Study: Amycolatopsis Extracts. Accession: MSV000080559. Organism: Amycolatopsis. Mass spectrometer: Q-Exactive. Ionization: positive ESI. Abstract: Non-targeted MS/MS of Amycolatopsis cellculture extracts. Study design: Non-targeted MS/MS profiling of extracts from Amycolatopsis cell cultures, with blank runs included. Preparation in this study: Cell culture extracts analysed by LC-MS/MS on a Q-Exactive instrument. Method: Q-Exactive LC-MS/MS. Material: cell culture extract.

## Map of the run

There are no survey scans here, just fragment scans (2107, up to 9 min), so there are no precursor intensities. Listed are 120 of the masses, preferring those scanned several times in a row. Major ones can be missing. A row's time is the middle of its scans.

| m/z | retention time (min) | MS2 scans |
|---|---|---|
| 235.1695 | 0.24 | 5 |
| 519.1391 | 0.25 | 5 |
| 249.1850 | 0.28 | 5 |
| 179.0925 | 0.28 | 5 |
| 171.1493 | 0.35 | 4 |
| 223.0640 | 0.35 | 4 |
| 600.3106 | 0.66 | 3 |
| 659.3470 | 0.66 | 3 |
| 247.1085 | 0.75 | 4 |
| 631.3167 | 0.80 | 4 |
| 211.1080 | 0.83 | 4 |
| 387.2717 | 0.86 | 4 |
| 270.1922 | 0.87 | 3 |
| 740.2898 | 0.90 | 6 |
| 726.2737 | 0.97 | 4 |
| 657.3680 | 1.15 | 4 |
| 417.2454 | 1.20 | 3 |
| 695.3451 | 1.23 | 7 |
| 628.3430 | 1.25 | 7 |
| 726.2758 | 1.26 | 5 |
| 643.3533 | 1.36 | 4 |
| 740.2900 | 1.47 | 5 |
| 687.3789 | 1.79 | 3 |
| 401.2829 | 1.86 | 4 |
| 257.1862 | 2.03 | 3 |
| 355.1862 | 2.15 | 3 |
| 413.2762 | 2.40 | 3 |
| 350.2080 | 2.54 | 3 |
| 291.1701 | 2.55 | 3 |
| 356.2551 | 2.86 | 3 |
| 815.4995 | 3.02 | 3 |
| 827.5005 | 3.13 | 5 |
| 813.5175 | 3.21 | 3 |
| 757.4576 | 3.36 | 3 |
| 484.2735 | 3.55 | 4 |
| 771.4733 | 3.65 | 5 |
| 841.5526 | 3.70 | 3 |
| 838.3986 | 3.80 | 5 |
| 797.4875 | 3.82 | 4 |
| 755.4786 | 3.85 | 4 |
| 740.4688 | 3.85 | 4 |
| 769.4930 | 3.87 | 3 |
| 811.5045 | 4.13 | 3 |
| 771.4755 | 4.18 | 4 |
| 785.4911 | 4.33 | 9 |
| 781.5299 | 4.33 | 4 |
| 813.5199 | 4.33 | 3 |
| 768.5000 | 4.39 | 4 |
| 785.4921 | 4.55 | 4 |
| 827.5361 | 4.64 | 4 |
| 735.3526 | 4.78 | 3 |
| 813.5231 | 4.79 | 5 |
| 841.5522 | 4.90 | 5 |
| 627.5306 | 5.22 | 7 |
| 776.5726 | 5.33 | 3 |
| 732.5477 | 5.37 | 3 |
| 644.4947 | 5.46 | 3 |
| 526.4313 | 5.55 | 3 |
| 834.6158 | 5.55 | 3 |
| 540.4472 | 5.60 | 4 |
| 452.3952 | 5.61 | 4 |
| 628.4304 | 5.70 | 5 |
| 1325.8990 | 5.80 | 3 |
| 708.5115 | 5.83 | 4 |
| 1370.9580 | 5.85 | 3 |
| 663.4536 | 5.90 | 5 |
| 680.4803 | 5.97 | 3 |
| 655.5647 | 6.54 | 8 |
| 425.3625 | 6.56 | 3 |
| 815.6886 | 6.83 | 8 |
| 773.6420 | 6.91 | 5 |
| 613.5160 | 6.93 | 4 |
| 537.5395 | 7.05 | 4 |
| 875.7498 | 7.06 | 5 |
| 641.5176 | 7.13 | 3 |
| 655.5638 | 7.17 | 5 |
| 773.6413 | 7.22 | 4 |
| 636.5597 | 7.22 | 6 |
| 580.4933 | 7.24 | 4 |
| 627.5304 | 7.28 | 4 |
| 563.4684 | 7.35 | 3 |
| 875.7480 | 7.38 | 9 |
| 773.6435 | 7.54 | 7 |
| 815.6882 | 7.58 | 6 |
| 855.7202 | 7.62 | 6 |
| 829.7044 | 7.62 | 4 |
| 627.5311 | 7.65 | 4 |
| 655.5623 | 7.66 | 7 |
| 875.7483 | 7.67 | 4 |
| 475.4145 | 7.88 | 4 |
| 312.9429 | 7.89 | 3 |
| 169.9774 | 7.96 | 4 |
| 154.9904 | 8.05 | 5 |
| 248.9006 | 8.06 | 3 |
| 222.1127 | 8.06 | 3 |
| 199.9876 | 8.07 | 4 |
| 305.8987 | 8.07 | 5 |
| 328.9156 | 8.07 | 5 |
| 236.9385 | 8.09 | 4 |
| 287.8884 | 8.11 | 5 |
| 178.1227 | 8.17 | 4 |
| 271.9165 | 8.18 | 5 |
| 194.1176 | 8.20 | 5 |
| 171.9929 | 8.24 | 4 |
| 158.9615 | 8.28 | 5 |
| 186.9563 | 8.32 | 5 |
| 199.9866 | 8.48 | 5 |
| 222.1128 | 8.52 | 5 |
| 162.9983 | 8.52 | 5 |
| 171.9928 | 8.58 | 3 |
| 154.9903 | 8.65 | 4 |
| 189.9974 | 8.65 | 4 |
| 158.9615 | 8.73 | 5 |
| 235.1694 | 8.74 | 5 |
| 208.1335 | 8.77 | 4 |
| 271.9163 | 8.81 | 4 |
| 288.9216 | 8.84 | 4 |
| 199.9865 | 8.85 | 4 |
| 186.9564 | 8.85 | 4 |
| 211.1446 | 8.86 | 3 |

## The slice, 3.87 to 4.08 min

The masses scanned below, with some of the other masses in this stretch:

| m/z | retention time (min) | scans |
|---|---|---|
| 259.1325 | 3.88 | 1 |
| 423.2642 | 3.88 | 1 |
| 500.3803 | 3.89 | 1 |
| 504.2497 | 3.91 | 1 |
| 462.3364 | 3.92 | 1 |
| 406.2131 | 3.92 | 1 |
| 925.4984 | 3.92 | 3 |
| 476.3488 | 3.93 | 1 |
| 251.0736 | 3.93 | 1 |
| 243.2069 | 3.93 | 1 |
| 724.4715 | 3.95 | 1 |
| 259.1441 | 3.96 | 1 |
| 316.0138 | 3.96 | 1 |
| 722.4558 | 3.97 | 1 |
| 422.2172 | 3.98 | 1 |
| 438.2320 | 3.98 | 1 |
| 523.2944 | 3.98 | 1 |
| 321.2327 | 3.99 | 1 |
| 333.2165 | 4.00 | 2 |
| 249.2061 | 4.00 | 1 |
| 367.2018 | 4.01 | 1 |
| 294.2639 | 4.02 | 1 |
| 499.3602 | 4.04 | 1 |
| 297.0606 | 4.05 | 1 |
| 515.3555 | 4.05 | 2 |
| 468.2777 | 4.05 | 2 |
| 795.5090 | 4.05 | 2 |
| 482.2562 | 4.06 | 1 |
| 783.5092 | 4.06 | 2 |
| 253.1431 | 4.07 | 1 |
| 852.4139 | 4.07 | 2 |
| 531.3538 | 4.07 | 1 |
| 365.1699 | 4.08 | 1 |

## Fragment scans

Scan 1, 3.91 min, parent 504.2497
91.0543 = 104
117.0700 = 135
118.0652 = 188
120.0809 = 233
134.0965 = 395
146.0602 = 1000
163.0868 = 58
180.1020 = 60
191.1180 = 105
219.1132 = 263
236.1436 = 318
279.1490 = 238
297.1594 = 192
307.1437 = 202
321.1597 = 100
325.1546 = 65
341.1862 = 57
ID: C29H34N3O5+; most likely C29H33N3O5 as [M+H]+. No structure assigned. Likely class: Carboxylic acids and derivatives.
Peaks:
  341.1862 C20H25N2O3+
  325.1546 C19H21N2O3+
  321.1597 C20H21N2O2+
  307.1437 C19H19N2O2+
  297.1594 C18H21N2O2+
  279.1490 C18H19N2O+
  236.1436 C17H18N+
  219.1132 C12H15N2O2+
  191.1180 C11H15N2O+
  180.1020 C10H14NO2+
  163.0868 C9H11N2O+
  146.0602 C9H8NO+
  134.0965 C9H12N+
  120.0809 C8H10N+
  118.0652 C8H8N+
  117.0700 C9H9+
  91.0543 C7H7+

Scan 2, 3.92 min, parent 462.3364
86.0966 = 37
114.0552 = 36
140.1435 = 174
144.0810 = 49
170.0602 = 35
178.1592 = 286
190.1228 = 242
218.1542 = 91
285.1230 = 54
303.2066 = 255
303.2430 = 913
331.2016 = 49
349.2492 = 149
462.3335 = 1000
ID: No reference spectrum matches. Formula: undetermined. Small ions: 144.0810 C10H10N+, 140.1435 C9H18N+.

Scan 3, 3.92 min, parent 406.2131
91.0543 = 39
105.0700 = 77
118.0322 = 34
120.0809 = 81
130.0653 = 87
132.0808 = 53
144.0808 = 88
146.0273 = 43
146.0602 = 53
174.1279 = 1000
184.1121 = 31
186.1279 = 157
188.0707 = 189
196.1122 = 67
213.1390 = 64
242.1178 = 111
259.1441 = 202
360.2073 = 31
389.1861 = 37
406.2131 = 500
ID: C24H28N3O3+; most likely C24H27N3O3 as [M+H]+. No structure assigned. Likely class: Carboxylic acids and derivatives.
Peaks:
  406.2131 C24H28N3O3+ precursor
  259.1441 C15H19N2O2+
  242.1178 C15H16NO2+
  213.1390 C14H17N2+
  196.1122 C14H14N+
  188.0707 C11H10NO2+
  186.1279 C13H16N+
  174.1279 C12H16N+
  146.0602 C9H8NO+
  144.0808 C10H10N+
  132.0808 C9H10N+
  130.0653 C9H8N+
  120.0809 C8H10N+
  105.0700 C8H9+

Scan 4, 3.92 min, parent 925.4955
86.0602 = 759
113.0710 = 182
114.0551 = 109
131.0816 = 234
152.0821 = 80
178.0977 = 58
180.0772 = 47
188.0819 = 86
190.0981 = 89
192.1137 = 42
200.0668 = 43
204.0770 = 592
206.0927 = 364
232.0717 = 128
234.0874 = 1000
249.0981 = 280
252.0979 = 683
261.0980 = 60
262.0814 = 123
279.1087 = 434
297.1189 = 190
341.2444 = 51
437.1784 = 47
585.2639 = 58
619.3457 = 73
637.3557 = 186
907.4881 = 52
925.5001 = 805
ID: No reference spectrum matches. Formula: undetermined. Small ions: 131.0816 C5H11N2O2+, 114.0551 C5H8NO2+, 113.0710 C5H9N2O+, 86.0602 C4H8NO+.

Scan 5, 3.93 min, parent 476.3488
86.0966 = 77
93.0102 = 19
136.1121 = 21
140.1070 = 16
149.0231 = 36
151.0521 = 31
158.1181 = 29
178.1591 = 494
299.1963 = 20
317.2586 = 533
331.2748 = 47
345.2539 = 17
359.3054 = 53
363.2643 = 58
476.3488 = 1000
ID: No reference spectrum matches. Candidate ion formulas, none certain: C27H46N3O4+ 0.37. Small ions: 158.1181 C8H16NO2+, 86.0966 C5H12N+.

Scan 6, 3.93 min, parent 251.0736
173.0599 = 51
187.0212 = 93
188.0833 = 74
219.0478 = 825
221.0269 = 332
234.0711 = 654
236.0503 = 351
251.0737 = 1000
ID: The ion is C13H15O3S+.
Peaks:
  251.0737 C13H15O3S+ precursor
  236.0503 C12H12O3S+•
  234.0711 C13H14O2S+•
  221.0269 C11H9O3S+
  219.0478 C12H11O2S+
  187.0212 C11H7OS+
  173.0599 C11H9O2+

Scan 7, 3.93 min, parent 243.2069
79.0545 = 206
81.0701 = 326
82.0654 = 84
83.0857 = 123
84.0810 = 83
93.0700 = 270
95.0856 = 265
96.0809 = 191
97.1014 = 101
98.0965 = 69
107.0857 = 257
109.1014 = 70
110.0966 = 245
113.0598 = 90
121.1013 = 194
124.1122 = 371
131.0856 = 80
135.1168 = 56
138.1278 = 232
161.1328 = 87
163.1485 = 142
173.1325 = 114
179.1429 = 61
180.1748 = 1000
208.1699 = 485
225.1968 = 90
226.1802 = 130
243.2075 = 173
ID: C13H27N2O2+; most likely C13H23NO2 as [M+NH4]+. No structure assigned.
Structure candidates for C13H23NO2 [M+NH4]+, most likely first:
  0.32 12-cyanododecanoic acid, N#CCCCCCCCCCCCC(=O)O
  0.68 not listed
Peaks:
  243.2075 C13H27N2O2+ precursor
  226.1802 C13H24NO2+
  225.1968 C13H25N2O+
  208.1699 C13H22NO+
  180.1748 C12H22N+
  179.1429 C12H19O+
  163.1485 C12H19+
  161.1328 C12H17+
  138.1278 C9H16N+
  135.1168 C10H15+
  131.0856 C10H11+
  124.1122 C8H14N+
  121.1013 C9H13+
  113.0598 C6H9O2+
  110.0966 C7H12N+
  109.1014 C8H13+
  107.0857 C8H11+
  98.0965 C6H12N+
  97.1014 C7H13+
  96.0809 C6H10N+
  95.0856 C7H11+
  93.0700 C7H9+
  84.0810 C5H10N+
  83.0857 C6H11+
  82.0654 C5H8N+
  81.0701 C6H9+
  79.0545 C6H7+

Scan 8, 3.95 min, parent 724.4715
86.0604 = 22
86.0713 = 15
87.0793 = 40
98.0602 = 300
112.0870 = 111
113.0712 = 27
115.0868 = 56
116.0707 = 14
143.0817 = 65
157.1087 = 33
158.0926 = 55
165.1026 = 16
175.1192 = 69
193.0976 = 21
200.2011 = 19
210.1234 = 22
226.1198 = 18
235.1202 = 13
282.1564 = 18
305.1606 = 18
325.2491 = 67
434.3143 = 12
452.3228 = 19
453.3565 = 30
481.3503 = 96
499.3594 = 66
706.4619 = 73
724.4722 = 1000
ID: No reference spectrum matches. Candidate ion formulas, none certain: C40H60F2N7O3+ 0.49; C43H59FN7O2+ 0.49. Neutral losses: H2O to 706.4619. Small ions: 165.1026 C9H13N2O+, 143.0817 C6H11N2O2+, 115.0868 C5H11N2O+, 113.0712 C5H9N2O+, 86.0604 C4H8NO+.

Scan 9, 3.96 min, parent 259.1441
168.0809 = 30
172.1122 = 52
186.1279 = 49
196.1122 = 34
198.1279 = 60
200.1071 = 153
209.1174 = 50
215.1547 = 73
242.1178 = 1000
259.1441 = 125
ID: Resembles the [M+H]+ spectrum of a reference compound (O=C(O)CNCc1c[nH]c2ccccc12, m/z 205.0972); the precursor differs by +C4H6. Formula C15H18N2O2, [M+H]+. Treat the relationship as a lead only.
Peaks:
  259.1441 C15H19N2O2+ precursor
  242.1178 C15H16NO2+
  200.1071 C13H14NO+
  198.1279 C14H16N+
  196.1122 C14H14N+
  186.1279 C13H16N+
  172.1122 C12H14N+

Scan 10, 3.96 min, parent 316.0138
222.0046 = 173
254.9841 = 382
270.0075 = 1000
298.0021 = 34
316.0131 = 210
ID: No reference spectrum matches. Candidate ion formulas, none certain: C11H12NO6P2+ 0.16. Neutral losses: CH2O2 to 270.0075.

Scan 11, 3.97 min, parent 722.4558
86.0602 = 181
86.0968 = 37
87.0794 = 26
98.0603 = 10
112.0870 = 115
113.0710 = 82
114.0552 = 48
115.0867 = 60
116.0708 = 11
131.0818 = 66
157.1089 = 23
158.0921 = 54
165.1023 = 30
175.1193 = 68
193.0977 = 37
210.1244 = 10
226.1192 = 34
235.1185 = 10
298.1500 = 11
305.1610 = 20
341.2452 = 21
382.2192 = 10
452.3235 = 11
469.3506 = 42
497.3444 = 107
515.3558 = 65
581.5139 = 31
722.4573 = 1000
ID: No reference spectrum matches. Formula: undetermined. Small ions: 158.0921 C6H12N3O2+, 116.0708 C5H10NO2+, 115.0867 C5H11N2O+, 114.0552 C5H8NO2+, 113.0710 C5H9N2O+, 98.0603 C5H8NO+, 86.0968 C5H12N+, 86.0602 C4H8NO+.

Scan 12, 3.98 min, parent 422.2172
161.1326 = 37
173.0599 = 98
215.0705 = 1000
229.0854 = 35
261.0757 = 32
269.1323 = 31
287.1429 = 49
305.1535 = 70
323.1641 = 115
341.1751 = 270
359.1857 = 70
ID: Best ion formula, uncertain: C22H32NO7+.
Peaks:
  359.1857 C21H27O5+
  341.1751 C21H25O4+
  323.1641 C21H23O3+
  305.1535 C21H21O2+
  287.1429 C21H19O+
  215.0705 C13H11O3+
  173.0599 C11H9O2+

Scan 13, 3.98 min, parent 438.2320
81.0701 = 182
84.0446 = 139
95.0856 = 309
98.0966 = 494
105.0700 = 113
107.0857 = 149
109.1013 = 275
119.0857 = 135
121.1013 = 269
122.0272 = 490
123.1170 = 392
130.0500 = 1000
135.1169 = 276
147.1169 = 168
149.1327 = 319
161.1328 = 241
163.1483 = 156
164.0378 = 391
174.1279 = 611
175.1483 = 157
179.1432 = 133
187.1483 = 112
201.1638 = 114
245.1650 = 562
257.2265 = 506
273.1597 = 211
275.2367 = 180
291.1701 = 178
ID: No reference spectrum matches. Formula: undetermined. Small ions: 174.1279 C12H16N+, 163.1483 C12H19+, 161.1328 C12H17+, 149.1327 C11H17+, 147.1169 C11H15+, 135.1169 C10H15+, 130.0500 C5H8NO3+, 123.1170 C9H15+, 121.1013 C9H13+, 119.0857 C9H11+, 109.1013 C8H13+, 107.0857 C8H11+, 105.0700 C8H9+, 98.0966 C6H12N+, 95.0856 C7H11+, 84.0446 C4H6NO+, 81.0701 C6H9+.

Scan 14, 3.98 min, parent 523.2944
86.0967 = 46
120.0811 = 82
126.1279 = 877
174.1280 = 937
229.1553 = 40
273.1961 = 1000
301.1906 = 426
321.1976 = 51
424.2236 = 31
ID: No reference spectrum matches. Formula: undetermined. Small ions: 174.1280 C12H16N+, 126.1279 C8H16N+, 120.0811 C8H10N+.

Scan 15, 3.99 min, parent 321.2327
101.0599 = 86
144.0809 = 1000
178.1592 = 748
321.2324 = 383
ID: C22H29N2+; most likely C22H28N2 as [M+H]+. No structure assigned.
Structure candidates for C22H28N2 [M+H]+, most likely first:
  0.07 CN(Cc1ccc(C(C)(C)C)cc1)Cc1cccc2c1ccn2C
  0.04 CN(Cc1ccc(C(C)(C)C)cc1)Cc1cccc2ccn(C)c12
  0.89 not listed
Peaks:
  321.2324 C22H29N2+ precursor
  178.1592 C12H20N+
  144.0809 C10H10N+

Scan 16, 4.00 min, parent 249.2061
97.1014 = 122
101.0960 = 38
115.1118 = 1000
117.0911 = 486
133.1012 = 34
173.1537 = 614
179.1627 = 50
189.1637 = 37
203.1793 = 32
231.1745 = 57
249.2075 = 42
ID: C13H29O4+; most likely C13H28O4 as [M+H]+. No structure assigned. Likely class: Organooxygen compounds.
Peaks:
  249.2075 C13H29O4+ precursor
  173.1537 C10H21O2+
  117.0911 C6H13O2+
  115.1118 C7H15O+
  97.1014 C7H13+

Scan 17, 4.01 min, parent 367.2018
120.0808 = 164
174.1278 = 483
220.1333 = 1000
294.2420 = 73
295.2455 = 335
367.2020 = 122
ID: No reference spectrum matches. Formula: undetermined. Small ions: 174.1278 C12H16N+, 120.0808 C8H10N+.

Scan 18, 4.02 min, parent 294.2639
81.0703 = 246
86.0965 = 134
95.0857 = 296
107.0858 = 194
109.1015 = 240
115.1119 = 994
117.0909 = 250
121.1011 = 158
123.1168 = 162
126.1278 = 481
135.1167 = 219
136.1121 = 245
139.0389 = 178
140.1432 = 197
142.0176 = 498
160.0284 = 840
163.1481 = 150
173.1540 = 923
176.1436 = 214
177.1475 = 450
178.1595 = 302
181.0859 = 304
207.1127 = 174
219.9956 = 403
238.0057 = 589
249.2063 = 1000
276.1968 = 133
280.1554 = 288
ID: The ion is C15H36NO4+. A better scan would help confirm this.
Peaks:
  249.2063 C13H29O4+
  178.1595 C12H20N+
  163.1481 C12H19+
  135.1167 C10H15+
  123.1168 C9H15+
  121.1011 C9H13+
  117.0909 C6H13O2+
  115.1119 C7H15O+
  109.1015 C8H13+
  107.0858 C8H11+
  95.0857 C7H11+
  81.0703 C6H9+

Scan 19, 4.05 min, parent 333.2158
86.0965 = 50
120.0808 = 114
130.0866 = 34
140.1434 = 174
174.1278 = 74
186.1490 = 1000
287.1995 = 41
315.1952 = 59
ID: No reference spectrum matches. Candidate ion formulas, none certain: C19H29N2O3+ 0.33. Small ions: 174.1278 C12H16N+, 140.1434 C9H18N+, 120.0808 C8H10N+.

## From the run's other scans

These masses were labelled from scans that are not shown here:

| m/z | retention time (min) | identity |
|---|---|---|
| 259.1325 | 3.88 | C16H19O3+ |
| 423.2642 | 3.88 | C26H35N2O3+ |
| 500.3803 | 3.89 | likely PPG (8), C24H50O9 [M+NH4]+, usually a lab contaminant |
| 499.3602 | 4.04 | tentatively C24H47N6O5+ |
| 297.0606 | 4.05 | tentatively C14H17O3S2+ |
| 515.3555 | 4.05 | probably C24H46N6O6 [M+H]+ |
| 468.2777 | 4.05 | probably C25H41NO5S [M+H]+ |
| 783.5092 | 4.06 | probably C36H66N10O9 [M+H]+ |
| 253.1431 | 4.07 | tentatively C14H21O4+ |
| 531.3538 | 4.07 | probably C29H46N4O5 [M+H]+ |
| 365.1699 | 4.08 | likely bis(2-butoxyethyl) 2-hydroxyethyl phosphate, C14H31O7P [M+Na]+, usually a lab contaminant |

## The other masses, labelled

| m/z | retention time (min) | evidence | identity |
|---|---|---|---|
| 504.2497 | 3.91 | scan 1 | probably C29H33N3O5 [M+H]+ |
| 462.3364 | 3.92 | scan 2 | not assigned |
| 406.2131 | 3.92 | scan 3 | probably C24H27N3O3 [M+H]+ |
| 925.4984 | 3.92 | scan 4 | not assigned |
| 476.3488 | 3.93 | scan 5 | not assigned |
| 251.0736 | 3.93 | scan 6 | C13H15O3S+ |
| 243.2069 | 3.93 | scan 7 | probably C13H23NO2 [M+NH4]+ |
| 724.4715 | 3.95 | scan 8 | not assigned |
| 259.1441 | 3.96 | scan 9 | probably C15H18N2O2 [M+H]+ |
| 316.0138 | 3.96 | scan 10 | not assigned |
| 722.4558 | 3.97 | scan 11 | not assigned |
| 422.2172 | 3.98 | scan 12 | tentatively C22H32NO7+ |
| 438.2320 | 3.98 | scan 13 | not assigned |
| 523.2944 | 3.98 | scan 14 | not assigned |
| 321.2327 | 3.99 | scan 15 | probably C22H28N2 [M+H]+ |
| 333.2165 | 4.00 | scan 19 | not assigned |
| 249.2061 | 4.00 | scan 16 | probably C13H28O4 [M+H]+ |
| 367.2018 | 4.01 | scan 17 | not assigned |
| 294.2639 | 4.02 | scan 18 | probably C15H36NO4+ |
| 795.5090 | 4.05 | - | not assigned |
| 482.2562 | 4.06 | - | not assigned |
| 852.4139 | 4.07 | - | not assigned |